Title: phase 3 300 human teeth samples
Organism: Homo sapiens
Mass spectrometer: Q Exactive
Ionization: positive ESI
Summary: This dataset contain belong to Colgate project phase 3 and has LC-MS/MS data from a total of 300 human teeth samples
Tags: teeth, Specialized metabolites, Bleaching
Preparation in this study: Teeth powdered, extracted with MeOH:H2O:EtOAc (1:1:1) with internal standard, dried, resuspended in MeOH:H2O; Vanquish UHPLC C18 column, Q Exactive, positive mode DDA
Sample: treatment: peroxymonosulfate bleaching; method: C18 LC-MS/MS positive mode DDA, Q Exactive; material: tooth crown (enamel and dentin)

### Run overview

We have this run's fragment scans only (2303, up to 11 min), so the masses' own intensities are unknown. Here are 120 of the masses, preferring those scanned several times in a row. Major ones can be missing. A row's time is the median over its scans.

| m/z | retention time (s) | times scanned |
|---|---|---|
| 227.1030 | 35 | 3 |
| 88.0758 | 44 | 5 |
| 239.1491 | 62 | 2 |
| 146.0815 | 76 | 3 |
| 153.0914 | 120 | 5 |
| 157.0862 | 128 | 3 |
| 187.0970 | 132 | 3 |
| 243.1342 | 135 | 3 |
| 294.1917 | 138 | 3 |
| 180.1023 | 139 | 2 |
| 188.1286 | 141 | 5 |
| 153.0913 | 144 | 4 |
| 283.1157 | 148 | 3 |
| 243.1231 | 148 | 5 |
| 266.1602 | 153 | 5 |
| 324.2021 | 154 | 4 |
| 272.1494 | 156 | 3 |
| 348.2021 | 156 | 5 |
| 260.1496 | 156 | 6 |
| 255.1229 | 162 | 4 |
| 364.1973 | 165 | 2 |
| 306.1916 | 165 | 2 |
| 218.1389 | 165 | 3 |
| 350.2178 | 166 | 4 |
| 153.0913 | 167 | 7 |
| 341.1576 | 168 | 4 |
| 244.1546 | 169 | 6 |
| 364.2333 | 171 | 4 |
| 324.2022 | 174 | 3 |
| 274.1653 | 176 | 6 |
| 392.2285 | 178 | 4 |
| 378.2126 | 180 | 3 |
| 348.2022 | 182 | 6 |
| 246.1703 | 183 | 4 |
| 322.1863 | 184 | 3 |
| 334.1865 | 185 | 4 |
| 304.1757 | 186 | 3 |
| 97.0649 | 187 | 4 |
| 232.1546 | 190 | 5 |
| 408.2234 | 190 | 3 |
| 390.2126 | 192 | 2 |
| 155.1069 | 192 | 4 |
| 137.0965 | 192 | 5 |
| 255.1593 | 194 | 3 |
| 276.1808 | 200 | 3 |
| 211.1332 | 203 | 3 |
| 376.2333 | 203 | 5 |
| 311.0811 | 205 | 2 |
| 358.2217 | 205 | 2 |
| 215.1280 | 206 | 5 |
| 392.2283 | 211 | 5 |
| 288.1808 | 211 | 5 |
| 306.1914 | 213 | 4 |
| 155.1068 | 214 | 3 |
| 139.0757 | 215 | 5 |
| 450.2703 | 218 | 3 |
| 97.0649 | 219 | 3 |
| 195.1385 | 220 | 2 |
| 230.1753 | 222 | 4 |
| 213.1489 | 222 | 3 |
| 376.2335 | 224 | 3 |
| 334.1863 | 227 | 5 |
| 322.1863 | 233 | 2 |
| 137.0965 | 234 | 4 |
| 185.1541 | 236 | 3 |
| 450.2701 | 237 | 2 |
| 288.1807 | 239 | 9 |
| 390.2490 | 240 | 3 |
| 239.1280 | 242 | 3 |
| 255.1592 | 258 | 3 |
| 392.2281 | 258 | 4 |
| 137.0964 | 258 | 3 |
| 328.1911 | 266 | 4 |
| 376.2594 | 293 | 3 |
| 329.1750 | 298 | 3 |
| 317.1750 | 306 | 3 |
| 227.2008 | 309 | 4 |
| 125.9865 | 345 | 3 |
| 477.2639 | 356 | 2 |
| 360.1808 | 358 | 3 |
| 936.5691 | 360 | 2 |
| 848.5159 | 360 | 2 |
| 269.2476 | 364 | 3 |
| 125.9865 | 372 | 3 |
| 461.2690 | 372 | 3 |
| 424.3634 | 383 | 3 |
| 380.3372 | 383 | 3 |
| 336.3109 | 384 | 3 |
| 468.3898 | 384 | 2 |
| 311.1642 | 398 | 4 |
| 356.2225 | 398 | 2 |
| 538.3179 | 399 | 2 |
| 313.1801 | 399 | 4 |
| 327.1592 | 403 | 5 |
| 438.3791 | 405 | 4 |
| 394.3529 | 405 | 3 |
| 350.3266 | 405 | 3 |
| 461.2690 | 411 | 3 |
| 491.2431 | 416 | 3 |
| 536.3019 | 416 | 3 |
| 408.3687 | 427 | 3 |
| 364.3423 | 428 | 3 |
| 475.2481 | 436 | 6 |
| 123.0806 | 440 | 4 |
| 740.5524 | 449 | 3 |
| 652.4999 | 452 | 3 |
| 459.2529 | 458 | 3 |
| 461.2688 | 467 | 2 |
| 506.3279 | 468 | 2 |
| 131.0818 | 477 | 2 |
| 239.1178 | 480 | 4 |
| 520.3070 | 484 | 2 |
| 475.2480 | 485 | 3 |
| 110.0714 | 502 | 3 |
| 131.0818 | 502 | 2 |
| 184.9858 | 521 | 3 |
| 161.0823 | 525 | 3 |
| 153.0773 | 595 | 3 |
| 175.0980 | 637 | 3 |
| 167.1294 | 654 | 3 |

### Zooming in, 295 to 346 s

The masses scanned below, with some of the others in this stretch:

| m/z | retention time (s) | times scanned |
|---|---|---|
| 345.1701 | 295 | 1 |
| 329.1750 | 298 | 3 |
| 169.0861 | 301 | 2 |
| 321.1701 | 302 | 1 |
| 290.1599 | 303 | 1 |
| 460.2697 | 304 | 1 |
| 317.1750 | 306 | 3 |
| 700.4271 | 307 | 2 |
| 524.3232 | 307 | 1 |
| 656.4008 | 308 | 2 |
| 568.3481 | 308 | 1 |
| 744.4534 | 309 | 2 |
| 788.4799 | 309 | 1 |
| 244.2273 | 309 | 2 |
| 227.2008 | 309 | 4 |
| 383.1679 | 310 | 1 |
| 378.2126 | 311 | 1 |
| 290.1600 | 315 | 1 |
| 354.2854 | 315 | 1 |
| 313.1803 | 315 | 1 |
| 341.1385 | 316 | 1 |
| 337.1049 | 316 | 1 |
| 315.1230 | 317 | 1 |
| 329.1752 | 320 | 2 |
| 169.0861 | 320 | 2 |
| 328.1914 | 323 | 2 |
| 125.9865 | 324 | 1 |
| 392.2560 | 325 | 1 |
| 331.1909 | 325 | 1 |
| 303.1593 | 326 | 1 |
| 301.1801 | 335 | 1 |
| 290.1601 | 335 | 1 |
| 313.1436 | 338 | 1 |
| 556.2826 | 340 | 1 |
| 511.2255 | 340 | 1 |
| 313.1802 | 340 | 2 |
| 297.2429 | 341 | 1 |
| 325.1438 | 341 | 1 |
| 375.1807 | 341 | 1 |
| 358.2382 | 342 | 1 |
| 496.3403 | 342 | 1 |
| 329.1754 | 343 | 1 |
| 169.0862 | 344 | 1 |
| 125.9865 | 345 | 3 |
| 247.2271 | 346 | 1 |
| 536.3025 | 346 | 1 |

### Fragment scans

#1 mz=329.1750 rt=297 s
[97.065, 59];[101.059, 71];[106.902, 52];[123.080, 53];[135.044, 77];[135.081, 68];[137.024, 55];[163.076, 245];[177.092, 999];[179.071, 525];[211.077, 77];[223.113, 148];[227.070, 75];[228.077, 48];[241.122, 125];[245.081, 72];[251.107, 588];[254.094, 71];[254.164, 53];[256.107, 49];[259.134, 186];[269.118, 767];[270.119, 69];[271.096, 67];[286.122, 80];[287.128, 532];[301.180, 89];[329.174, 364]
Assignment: Composition C20H25O4+; not identified further. (p = 1.00).
Fragment ions:
- 97.065 C6H9O+
- 101.059 C5H9O2+
- 135.044 C8H7O2+
- 135.081 C9H11O+
- 137.024 C7H5O3+
- 163.076 C10H11O2+
- 177.092 C11H13O2+
- 179.071 C10H11O3+
- 211.077 C14H11O2+
- 223.113 C16H15O+
- 241.122 C16H17O2+ loss of C4H8O2
- 245.081 C14H13O4+ loss of C6H12
- 251.107 C17H15O2+
- 259.134 C16H19O3+ loss of C4H6O
- 269.118 C17H17O3+ loss of C3H8O
- 287.128 C17H19O4+ loss of C3H6
- 301.180 C19H25O3+ loss of CO
- 329.174 precursor

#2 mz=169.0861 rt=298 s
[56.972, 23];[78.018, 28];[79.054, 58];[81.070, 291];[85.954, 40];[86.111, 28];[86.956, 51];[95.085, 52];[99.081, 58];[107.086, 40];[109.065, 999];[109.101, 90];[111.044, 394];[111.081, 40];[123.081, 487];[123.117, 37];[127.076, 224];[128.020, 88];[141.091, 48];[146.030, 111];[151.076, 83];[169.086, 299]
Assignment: Composition C9H13O3+; not identified further. (p = 1.00).
Fragment ions:
- 79.054 C6H7+ loss of C3H6O3
- 81.070 C6H9+ loss of C3H4O3
- 95.085 C7H11+ loss of C2H2O3
- 99.081 C6H11O+ loss of C3H2O2
- 109.065 C7H9O+ loss of C2H4O2
- 111.044 C6H7O2+ loss of C3H6O
- 111.081 C7H11O+ loss of C2H2O2
- 127.076 C7H11O2+ loss of C2H2O
- 141.091 C8H13O2+ loss of CO
- 151.076 C9H11O2+ loss of H2O
- 169.086 precursor

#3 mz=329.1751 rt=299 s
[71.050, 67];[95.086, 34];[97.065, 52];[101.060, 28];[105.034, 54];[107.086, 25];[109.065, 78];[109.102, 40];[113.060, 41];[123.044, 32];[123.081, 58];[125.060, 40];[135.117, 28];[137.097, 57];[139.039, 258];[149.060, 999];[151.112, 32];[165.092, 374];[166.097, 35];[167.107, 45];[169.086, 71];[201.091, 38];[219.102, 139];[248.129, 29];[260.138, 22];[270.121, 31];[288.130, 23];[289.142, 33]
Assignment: Composition C20H25O4+; not identified further. (p = 0.99).
Fragment ions:
- 71.050 C4H7O+
- 97.065 C6H9O+
- 105.034 C7H5O+
- 109.065 C7H9O+
- 109.102 C8H13+
- 113.060 C6H9O2+
- 125.060 C7H9O2+
- 137.097 C9H13O+
- 139.039 C7H7O3+
- 149.060 C9H9O2+
- 165.092 C10H13O2+
- 167.107 C10H15O2+
- 169.086 C9H13O3+
- 219.102 C13H15O3+

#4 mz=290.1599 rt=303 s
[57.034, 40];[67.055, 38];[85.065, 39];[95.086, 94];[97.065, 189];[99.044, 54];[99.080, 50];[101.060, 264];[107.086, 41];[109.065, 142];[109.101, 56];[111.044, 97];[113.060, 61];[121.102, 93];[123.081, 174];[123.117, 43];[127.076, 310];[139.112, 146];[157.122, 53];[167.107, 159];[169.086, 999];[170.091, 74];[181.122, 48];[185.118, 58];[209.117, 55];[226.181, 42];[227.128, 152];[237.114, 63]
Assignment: Ion C13H24NO6+, likely [M+NH4]+ of C13H20O6; structure open. (p = 0.90).
Possible structures for C13H20O6 [M+NH4]+ (probability):
- 6,8-dioxotridecanedioic acid, O=C(O)CCCCC(=O)CC(=O)CCCCC(=O)O 0.05
- CCC1CC(=O)OC(C)CC(=O)OC(C)CC(=O)O1 0.03
- CC(C)(CC(=O)CC(=O)CC(C)(C)C(=O)O)C(=O)O (in silico) 0.03
- not listed 0.89
Fragment ions:
- 95.086 C7H11+
- 97.065 C6H9O+
- 99.044 C5H7O2+
- 99.080 C6H11O+
- 101.060 C5H9O2+
- 107.086 C8H11+
- 109.065 C7H9O+
- 109.101 C8H13+
- 111.044 C6H7O2+
- 113.060 C6H9O2+
- 121.102 C9H13+
- 123.117 C9H15+
- 127.076 C7H11O2+
- 139.112 C9H15O+
- 157.122 C9H17O2+
- 167.107 C10H15O2+
- 169.086 C9H13O3+
- 185.118 C10H17O3+
- 209.117 C12H17O3+
- 227.128 C12H19O4+ loss of CH5NO2
- 237.114 C13H17O4+ loss of 2 H2O + NH3

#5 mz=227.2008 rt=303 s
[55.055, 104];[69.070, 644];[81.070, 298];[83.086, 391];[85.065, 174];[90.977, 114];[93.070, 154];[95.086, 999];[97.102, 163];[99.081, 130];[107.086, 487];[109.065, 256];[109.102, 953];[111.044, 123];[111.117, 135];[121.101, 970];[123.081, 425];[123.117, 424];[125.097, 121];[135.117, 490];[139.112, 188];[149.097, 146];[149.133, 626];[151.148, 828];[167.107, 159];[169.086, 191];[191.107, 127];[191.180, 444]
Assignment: Composition C14H27O2+; not identified further. (p = 1.00).
Fragment ions:
- 55.055 C4H7+
- 69.070 C5H9+
- 81.070 C6H9+
- 83.086 C6H11+
- 85.065 C5H9O+
- 93.070 C7H9+
- 95.086 C7H11+
- 97.102 C7H13+
- 99.081 C6H11O+
- 107.086 C8H11+
- 109.065 C7H9O+
- 109.102 C8H13+
- 111.117 C8H15+
- 121.101 C9H13+
- 123.117 C9H15+
- 125.097 C8H13O+
- 139.112 C9H15O+ loss of C5H12O
- 149.133 C11H17+
- 151.148 C11H19+ loss of C3H8O2
- 191.180 C14H23+ loss of 2 H2O

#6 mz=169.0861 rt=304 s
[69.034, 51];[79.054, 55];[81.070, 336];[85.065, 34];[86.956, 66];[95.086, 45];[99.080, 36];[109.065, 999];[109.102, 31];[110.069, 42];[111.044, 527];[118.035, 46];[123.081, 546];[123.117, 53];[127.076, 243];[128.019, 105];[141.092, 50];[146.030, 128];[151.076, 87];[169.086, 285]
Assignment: Composition C9H13O3+; not identified further. (p = 1.00).
Fragment ions:
- 69.034 C4H5O+
- 79.054 C6H7+ loss of C3H6O3
- 81.070 C6H9+ loss of C3H4O3
- 95.086 C7H11+ loss of C2H2O3
- 109.065 C7H9O+ loss of C2H4O2
- 111.044 C6H7O2+ loss of C3H6O
- 127.076 C7H11O2+ loss of C2H2O
- 141.092 C8H13O2+ loss of CO
- 151.076 C9H11O2+ loss of H2O
- 169.086 precursor

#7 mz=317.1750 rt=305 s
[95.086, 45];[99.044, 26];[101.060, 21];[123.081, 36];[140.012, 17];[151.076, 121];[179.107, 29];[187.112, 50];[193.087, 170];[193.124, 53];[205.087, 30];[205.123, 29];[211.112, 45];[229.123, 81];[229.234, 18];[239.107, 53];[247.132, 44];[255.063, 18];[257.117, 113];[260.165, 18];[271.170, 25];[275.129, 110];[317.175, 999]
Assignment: Ion C19H25O4+, likely [M+H]+ of C19H24O4; structure open. (p = 0.97).
Fragment ions:
- 95.086 C7H11+
- 99.044 C5H7O2+
- 101.060 C5H9O2+
- 140.012 C6H4O4+•
- 151.076 C9H11O2+
- 179.107 C11H15O2+
- 187.112 C13H15O+
- 193.087 C11H13O3+
- 193.124 C12H17O2+
- 205.087 C12H13O3+
- 205.123 C13H17O2+
- 211.112 C15H15O+
- 229.123 C15H17O2+ loss of C4H8O2
- 239.107 C16H15O2+
- 257.117 C16H17O3+ loss of C3H8O
- 271.170 C18H23O2+ loss of CH2O2
- 275.129 C16H19O4+ loss of C3H6
- 317.175 precursor

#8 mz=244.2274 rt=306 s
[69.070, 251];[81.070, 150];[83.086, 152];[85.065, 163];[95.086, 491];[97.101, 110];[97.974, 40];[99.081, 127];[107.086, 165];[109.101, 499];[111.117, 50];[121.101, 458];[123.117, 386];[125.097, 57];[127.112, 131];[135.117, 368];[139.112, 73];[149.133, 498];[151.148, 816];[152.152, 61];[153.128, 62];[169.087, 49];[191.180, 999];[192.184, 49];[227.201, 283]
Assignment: Composition C14H30NO2+; not identified further. (p = 1.00).
Fragment ions:
- 69.070 C5H9+
- 81.070 C6H9+
- 83.086 C6H11+
- 85.065 C5H9O+
- 95.086 C7H11+
- 97.101 C7H13+
- 99.081 C6H11O+
- 107.086 C8H11+
- 109.101 C8H13+
- 111.117 C8H15+
- 121.101 C9H13+
- 123.117 C9H15+
- 125.097 C8H13O+
- 127.112 C8H15O+
- 149.133 C11H17+
- 151.148 C11H19+
- 191.180 C14H23+ loss of 2 H2O + NH3
- 227.201 C14H27O2+ loss of NH3

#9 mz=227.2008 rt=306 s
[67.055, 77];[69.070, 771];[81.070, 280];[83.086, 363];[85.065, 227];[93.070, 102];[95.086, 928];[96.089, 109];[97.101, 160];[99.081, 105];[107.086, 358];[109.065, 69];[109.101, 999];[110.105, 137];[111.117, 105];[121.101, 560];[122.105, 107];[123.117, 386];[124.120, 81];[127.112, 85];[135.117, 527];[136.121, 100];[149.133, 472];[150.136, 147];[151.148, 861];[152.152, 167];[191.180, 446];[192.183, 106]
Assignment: Ion C14H27O2+, likely [M+H]+ of C14H26O2; structure open. (p = 0.95).
Fragment ions:
- 67.055 C5H7+
- 69.070 C5H9+
- 81.070 C6H9+
- 83.086 C6H11+
- 85.065 C5H9O+
- 93.070 C7H9+
- 95.086 C7H11+
- 97.101 C7H13+
- 99.081 C6H11O+
- 107.086 C8H11+
- 109.065 C7H9O+
- 109.101 C8H13+
- 111.117 C8H15+
- 121.101 C9H13+
- 123.117 C9H15+
- 127.112 C8H15O+
- 149.133 C11H17+
- 151.148 C11H19+ loss of C3H8O2
- 191.180 C14H23+ loss of 2 H2O

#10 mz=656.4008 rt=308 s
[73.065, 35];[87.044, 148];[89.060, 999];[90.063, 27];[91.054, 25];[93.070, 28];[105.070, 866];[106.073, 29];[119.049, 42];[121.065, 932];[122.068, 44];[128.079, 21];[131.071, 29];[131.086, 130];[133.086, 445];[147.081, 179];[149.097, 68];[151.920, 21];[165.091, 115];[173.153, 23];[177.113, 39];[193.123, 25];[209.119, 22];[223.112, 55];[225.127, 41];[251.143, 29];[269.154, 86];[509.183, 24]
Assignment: Ion C34H58NO11+, likely [M+NH4]+ of C34H54O11; structure open. (p = 0.97).
Possible structures for C34H54O11 [M+NH4]+ (probability):
- CC(c1ccccc1)c1ccc(OCCOCCOCCOCCOCCOCCOCCOCCOCCOCCO)cc1 (in silico) 0.08
- CC(c1ccccc1)c1ccccc1OCCOCCOCCOCCOCCOCCOCCOCCOCCOCCO (in silico) 0.03
- not listed 0.89
Fragment ions:
- 87.044 C4H7O2+
- 89.060 C4H9O2+
- 105.070 C8H9+
- 119.049 C8H7O+
- 121.065 C8H9O+
- 131.086 C10H11+
- 133.086 C6H13O3+
- 147.081 C10H11O+
- 149.097 C10H13O+
- 165.091 C10H13O2+
- 223.112 C16H15O+
- 269.154 C18H21O2+

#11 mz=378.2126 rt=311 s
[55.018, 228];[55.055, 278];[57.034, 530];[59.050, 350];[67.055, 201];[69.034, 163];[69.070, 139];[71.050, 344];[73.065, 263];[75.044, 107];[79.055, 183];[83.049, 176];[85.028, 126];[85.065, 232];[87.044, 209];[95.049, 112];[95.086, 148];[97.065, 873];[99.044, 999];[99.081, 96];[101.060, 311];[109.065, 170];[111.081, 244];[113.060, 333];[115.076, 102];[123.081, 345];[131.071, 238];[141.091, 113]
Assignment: Composition C17H32NO8+; not identified further. (p = 0.91).
Possible structures for C17H28O8 [M+NH4]+ (probability):
- C(OCC(COCC1CO1)(COCC1CO1)COCC1CO1)C1CO1 0.23
- not listed 0.77
Fragment ions:
- 55.018 C3H3O+
- 55.055 C4H7+
- 57.034 C3H5O+
- 59.050 C3H7O+
- 67.055 C5H7+
- 69.034 C4H5O+
- 69.070 C5H9+
- 71.050 C4H7O+
- 73.065 C4H9O+
- 75.044 C3H7O2+
- 79.055 C6H7+
- 83.049 C5H7O+
- 85.028 C4H5O2+
- 85.065 C5H9O+
- 87.044 C4H7O2+
- 95.049 C6H7O+
- 95.086 C7H11+
- 97.065 C6H9O+
- 99.044 C5H7O2+
- 99.081 C6H11O+
- 101.060 C5H9O2+
- 109.065 C7H9O+
- 111.081 C7H11O+
- 113.060 C6H9O2+
- 115.076 C6H11O2+
- 131.071 C6H11O3+
- 141.091 C8H13O2+

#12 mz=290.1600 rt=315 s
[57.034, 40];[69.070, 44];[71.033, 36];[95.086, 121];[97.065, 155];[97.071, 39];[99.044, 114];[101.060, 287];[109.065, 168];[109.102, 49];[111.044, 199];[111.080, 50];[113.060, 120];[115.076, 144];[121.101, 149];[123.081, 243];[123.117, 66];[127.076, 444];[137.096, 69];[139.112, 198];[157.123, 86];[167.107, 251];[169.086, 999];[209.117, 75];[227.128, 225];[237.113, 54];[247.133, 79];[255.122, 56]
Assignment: Ion C13H24NO6+, likely [M+NH4]+ of C13H20O6; structure open. (p = 0.93).
Fragment ions:
- 57.034 C3H5O+
- 69.070 C5H9+
- 95.086 C7H11+
- 97.065 C6H9O+
- 99.044 C5H7O2+
- 101.060 C5H9O2+
- 109.065 C7H9O+
- 109.102 C8H13+
- 111.044 C6H7O2+
- 111.080 C7H11O+
- 113.060 C6H9O2+
- 115.076 C6H11O2+
- 121.101 C9H13+
- 123.117 C9H15+
- 127.076 C7H11O2+
- 137.096 C9H13O+
- 139.112 C9H15O+
- 157.123 C9H17O2+
- 167.107 C10H15O2+
- 169.086 C9H13O3+
- 209.117 C12H17O3+
- 227.128 C12H19O4+ loss of CH5NO2
- 237.113 C13H17O4+ loss of 2 H2O + NH3

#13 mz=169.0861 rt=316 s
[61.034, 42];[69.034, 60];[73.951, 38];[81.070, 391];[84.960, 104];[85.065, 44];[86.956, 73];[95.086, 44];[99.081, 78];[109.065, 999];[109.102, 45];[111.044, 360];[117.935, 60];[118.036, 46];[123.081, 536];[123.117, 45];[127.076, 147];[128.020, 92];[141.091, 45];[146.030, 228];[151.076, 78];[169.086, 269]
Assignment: Composition C9H13O3+; not identified further. (p = 1.00).
Fragment ions:
- 69.034 C4H5O+
- 81.070 C6H9+ loss of C3H4O3
- 85.065 C5H9O+ loss of C4H4O2
- 95.086 C7H11+ loss of C2H2O3
- 99.081 C6H11O+ loss of C3H2O2
- 109.065 C7H9O+ loss of C2H4O2
- 111.044 C6H7O2+ loss of C3H6O
- 127.076 C7H11O2+ loss of C2H2O
- 141.091 C8H13O2+ loss of CO
- 151.076 C9H11O2+ loss of H2O
- 169.086 precursor

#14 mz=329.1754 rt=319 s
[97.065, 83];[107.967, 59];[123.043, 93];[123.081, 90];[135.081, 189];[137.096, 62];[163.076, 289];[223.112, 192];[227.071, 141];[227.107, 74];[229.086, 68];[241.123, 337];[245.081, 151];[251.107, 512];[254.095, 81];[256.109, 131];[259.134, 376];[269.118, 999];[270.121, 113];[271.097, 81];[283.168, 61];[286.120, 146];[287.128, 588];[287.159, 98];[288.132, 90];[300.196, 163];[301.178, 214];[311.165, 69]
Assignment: Composition C20H25O4+; not identified further. (p = 1.00).
Fragment ions:
- 97.065 C6H9O+
- 135.081 C9H11O+
- 137.096 C9H13O+
- 163.076 C10H11O2+
- 223.112 C16H15O+
- 227.071 C14H11O3+
- 227.107 C15H15O2+
- 229.086 C14H13O3+
- 241.123 C16H17O2+ loss of C4H8O2
- 245.081 C14H13O4+ loss of C6H12
- 251.107 C17H15O2+
- 256.109 C16H16O3+•
- 259.134 C16H19O3+ loss of C4H6O
- 269.118 C17H17O3+ loss of C3H8O
- 271.097 C16H15O4+ loss of C4H10
- 286.120 C17H18O4+•
- 287.128 C17H19O4+ loss of C3H6
- 311.165 C20H23O3+ loss of H2O

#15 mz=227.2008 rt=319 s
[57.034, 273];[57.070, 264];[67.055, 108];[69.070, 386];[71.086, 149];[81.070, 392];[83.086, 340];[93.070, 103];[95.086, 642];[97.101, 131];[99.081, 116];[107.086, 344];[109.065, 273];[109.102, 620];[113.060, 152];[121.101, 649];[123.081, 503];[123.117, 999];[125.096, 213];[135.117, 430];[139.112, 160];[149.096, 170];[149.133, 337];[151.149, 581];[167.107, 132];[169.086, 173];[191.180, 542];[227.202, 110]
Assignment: Ion C14H27O2+, likely [M+H]+ of C14H26O2; structure open. (p = 0.93).
Fragment ions:
- 57.034 C3H5O+
- 57.070 C4H9+
- 67.055 C5H7+
- 69.070 C5H9+
- 71.086 C5H11+
- 81.070 C6H9+
- 83.086 C6H11+
- 93.070 C7H9+
- 95.086 C7H11+
- 97.101 C7H13+
- 99.081 C6H11O+
- 107.086 C8H11+
- 109.065 C7H9O+
- 109.102 C8H13+
- 113.060 C6H9O2+
- 121.101 C9H13+
- 123.117 C9H15+
- 125.096 C8H13O+
- 139.112 C9H15O+ loss of C5H12O
- 149.133 C11H17+
- 151.149 C11H19+ loss of C3H8O2
- 191.180 C14H23+ loss of 2 H2O
- 227.202 precursor

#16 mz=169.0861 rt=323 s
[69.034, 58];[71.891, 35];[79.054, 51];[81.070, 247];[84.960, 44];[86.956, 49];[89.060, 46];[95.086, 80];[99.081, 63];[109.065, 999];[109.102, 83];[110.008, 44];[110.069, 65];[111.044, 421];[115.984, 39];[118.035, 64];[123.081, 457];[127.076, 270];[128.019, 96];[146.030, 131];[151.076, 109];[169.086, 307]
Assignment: Ion C9H13O3+, likely [M+H]+ of C9H12O3; structure open. (p = 0.81).
Possible structures for C9H12O3 [M+H]+ (probability):
- 3,5-dimethyl-5-(2-oxopropyl)furan-2-one, CC(=O)CC1(C)C=C(C)C(=O)O1 0.08
- 3-methyl-2-(3-oxobutyl)-2H-furan-5-one, CC(=O)CCC1OC(=O)C=C1C 0.08
- CC(=O)CC1(C)OC(C)=CC1=O (in silico) 0.04
- not listed 0.80
Fragment ions:
- 69.034 C4H5O+
- 79.054 C6H7+ loss of C3H6O3
- 81.070 C6H9+ loss of C3H4O3
- 89.060 C4H9O2+ loss of C5H4O
- 95.086 C7H11+ loss of C2H2O3
- 99.081 C6H11O+ loss of C3H2O2
- 109.065 C7H9O+ loss of C2H4O2
- 111.044 C6H7O2+ loss of C3H6O
- 127.076 C7H11O2+ loss of C2H2O
- 151.076 C9H11O2+ loss of H2O
- 169.086 precursor

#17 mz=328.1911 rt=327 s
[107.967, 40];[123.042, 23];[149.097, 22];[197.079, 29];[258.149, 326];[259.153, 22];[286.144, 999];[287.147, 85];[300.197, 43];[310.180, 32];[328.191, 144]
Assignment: Composition C20H26NO3+; not identified further. (p = 0.96).
Fragment ions:
- 258.149 C16H20NO2+ loss of C4H6O
- 286.144 C17H20NO3+ loss of C3H6
- 300.197 C19H26NO2+ loss of CO
- 328.191 precursor

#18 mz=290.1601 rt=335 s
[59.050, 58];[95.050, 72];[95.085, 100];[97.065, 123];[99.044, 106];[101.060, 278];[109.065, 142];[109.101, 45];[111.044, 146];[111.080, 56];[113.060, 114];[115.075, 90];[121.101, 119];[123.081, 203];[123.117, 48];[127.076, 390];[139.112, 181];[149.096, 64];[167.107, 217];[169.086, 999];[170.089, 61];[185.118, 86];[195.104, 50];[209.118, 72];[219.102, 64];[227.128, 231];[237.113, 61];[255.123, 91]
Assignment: Ion C13H24NO6+, likely [M+NH4]+ of C13H20O6; structure open. (p = 0.92).
Fragment ions:
- 59.050 C3H7O+
- 95.050 C6H7O+
- 95.085 C7H11+
- 97.065 C6H9O+
- 99.044 C5H7O2+
- 101.060 C5H9O2+
- 109.065 C7H9O+
- 109.101 C8H13+
- 111.044 C6H7O2+
- 111.080 C7H11O+
- 113.060 C6H9O2+
- 115.075 C6H11O2+
- 121.101 C9H13+
- 123.117 C9H15+
- 127.076 C7H11O2+
- 139.112 C9H15O+
- 149.096 C10H13O+
- 167.107 C10H15O2+
- 169.086 C9H13O3+
- 185.118 C10H17O3+
- 209.118 C12H17O3+
- 219.102 C13H15O3+
- 227.128 C12H19O4+ loss of CH5NO2
- 237.113 C13H17O4+ loss of 2 H2O + NH3
- 255.123 C13H19O5+ loss of H2O + NH3

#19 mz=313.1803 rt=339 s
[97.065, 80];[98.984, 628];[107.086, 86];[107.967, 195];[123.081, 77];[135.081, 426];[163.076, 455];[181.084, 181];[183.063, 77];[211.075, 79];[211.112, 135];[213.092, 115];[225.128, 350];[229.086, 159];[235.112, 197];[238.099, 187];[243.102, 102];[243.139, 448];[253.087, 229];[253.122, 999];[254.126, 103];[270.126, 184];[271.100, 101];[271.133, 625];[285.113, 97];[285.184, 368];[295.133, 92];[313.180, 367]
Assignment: Ion C20H25O3+, likely [M+H]+ of C20H24O3; structure open. (p = 0.93).
Fragment ions:
- 97.065 C6H9O+
- 107.086 C8H11+
- 135.081 C9H11O+
- 163.076 C10H11O2+
- 211.075 C14H11O2+
- 211.112 C15H15O+
- 213.092 C14H13O2+
- 225.128 C16H17O+ loss of C4H8O2
- 229.086 C14H13O3+ loss of C6H12
- 235.112 C17H15O+
- 238.099 C16H14O2+•
- 243.102 C15H15O3+ loss of C5H10
- 243.139 C16H19O2+ loss of C4H6O
- 253.122 C17H17O2+ loss of C3H8O
- 270.126 C17H18O3+•
- 271.133 C17H19O3+ loss of C3H6
- 313.180 precursor

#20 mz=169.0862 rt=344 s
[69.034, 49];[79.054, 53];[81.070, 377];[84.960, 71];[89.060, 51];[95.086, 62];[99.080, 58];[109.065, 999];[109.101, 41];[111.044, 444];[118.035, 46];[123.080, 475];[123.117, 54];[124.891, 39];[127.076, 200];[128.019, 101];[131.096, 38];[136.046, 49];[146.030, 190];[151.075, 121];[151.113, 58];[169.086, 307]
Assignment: Ion C9H13O3+, likely [M+H]+ of C9H12O3; structure open. (p = 0.81).
Possible structures for C9H12O3 [M+H]+ (probability):
- 3,5-dimethyl-5-(2-oxopropyl)furan-2-one, CC(=O)CC1(C)C=C(C)C(=O)O1 0.10
- 3-methyl-2-(3-oxobutyl)-2H-furan-5-one, CC(=O)CCC1OC(=O)C=C1C 0.08
- CC(=O)CC1(C)OC(C)=CC1=O (in silico) 0.04
- not listed 0.78
Fragment ions:
- 69.034 C4H5O+
- 79.054 C6H7+ loss of C3H6O3
- 81.070 C6H9+ loss of C3H4O3
- 89.060 C4H9O2+ loss of C5H4O
- 95.086 C7H11+ loss of C2H2O3
- 99.080 C6H11O+ loss of C3H2O2
- 109.065 C7H9O+ loss of C2H4O2
- 111.044 C6H7O2+ loss of C3H6O
- 127.076 C7H11O2+ loss of C2H2O
- 151.075 C9H11O2+ loss of H2O
- 169.086 precursor

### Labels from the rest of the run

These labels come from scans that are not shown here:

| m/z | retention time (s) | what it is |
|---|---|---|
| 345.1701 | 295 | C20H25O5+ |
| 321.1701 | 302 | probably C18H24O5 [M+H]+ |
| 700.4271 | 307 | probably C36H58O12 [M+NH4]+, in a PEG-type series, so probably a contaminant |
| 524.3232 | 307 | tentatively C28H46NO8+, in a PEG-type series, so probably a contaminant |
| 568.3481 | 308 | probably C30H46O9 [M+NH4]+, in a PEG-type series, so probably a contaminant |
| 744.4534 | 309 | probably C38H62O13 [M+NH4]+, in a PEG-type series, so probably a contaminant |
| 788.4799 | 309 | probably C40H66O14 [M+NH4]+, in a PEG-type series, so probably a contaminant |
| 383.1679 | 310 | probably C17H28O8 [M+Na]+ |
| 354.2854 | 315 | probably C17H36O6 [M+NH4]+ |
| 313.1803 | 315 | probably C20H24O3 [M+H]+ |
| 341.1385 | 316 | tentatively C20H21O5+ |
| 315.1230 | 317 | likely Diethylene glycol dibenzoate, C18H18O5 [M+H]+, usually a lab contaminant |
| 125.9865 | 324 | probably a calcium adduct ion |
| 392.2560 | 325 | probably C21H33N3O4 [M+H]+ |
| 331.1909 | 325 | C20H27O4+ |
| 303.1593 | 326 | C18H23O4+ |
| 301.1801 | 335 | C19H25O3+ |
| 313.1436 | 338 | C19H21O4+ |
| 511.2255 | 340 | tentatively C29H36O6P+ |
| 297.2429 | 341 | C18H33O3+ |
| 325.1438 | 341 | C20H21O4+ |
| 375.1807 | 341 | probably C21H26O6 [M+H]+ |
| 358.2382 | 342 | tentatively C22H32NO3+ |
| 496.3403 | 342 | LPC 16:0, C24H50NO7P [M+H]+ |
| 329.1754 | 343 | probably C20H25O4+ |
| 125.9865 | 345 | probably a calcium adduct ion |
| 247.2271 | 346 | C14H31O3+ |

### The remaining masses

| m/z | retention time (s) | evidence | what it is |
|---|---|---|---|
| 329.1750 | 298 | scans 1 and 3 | C20H25O4+ |
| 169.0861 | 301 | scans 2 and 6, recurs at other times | C9H13O3+ (perhaps background, or a peak's tail) |
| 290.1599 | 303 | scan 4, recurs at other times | probably C13H20O6 [M+NH4]+ (perhaps background, or a peak's tail) |
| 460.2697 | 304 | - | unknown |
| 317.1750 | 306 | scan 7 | probably C19H24O4 [M+H]+ |
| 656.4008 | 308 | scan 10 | probably C34H54O11 [M+NH4]+, in a PEG-type series, so probably a contaminant |
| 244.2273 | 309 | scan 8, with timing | probably [M+NH4]+ of the molecule that gives 227.2008 (C14H26O2) |
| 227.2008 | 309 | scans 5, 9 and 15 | probably C14H26O2 [M+H]+ |
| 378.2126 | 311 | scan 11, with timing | probably [M+NH4]+ of the molecule that gives 383.1679 (C17H28O8) |
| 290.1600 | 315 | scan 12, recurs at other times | probably C13H20O6 [M+NH4]+ (perhaps background, or a peak's tail) |
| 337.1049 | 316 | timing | probably [M+Na]+ of the molecule that gives 315.1230 (likely Diethylene glycol dibenzoate), usually a lab contaminant |
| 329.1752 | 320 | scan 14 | C20H25O4+ |
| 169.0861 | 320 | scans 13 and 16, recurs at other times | probably C9H12O3 [M+H]+ (perhaps background, or a peak's tail) |
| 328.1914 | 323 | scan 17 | C20H26NO3+ |
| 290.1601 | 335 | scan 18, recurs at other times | probably C13H20O6 [M+NH4]+ (perhaps background, or a peak's tail) |
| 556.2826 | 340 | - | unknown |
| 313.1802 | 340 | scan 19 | probably C20H24O3 [M+H]+ |
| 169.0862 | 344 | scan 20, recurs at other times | probably C9H12O3 [M+H]+ (perhaps background, or a peak's tail) |
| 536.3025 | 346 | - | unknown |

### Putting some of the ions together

- At 309 s, 2 masses probably come from one molecule, C14H26O2: 227.2008 [M+H]+ and 244.2273 [M+NH4]+.
- At 310 s, 2 masses probably come from one molecule, C17H28O8: 383.1679 [M+Na]+ and 378.2126 [M+NH4]+.
- At 317 s, 2 masses probably come from one molecule, likely Diethylene glycol dibenzoate (C18H18O5), usually a lab contaminant: 315.1230 [M+H]+ and 337.1049 [M+Na]+.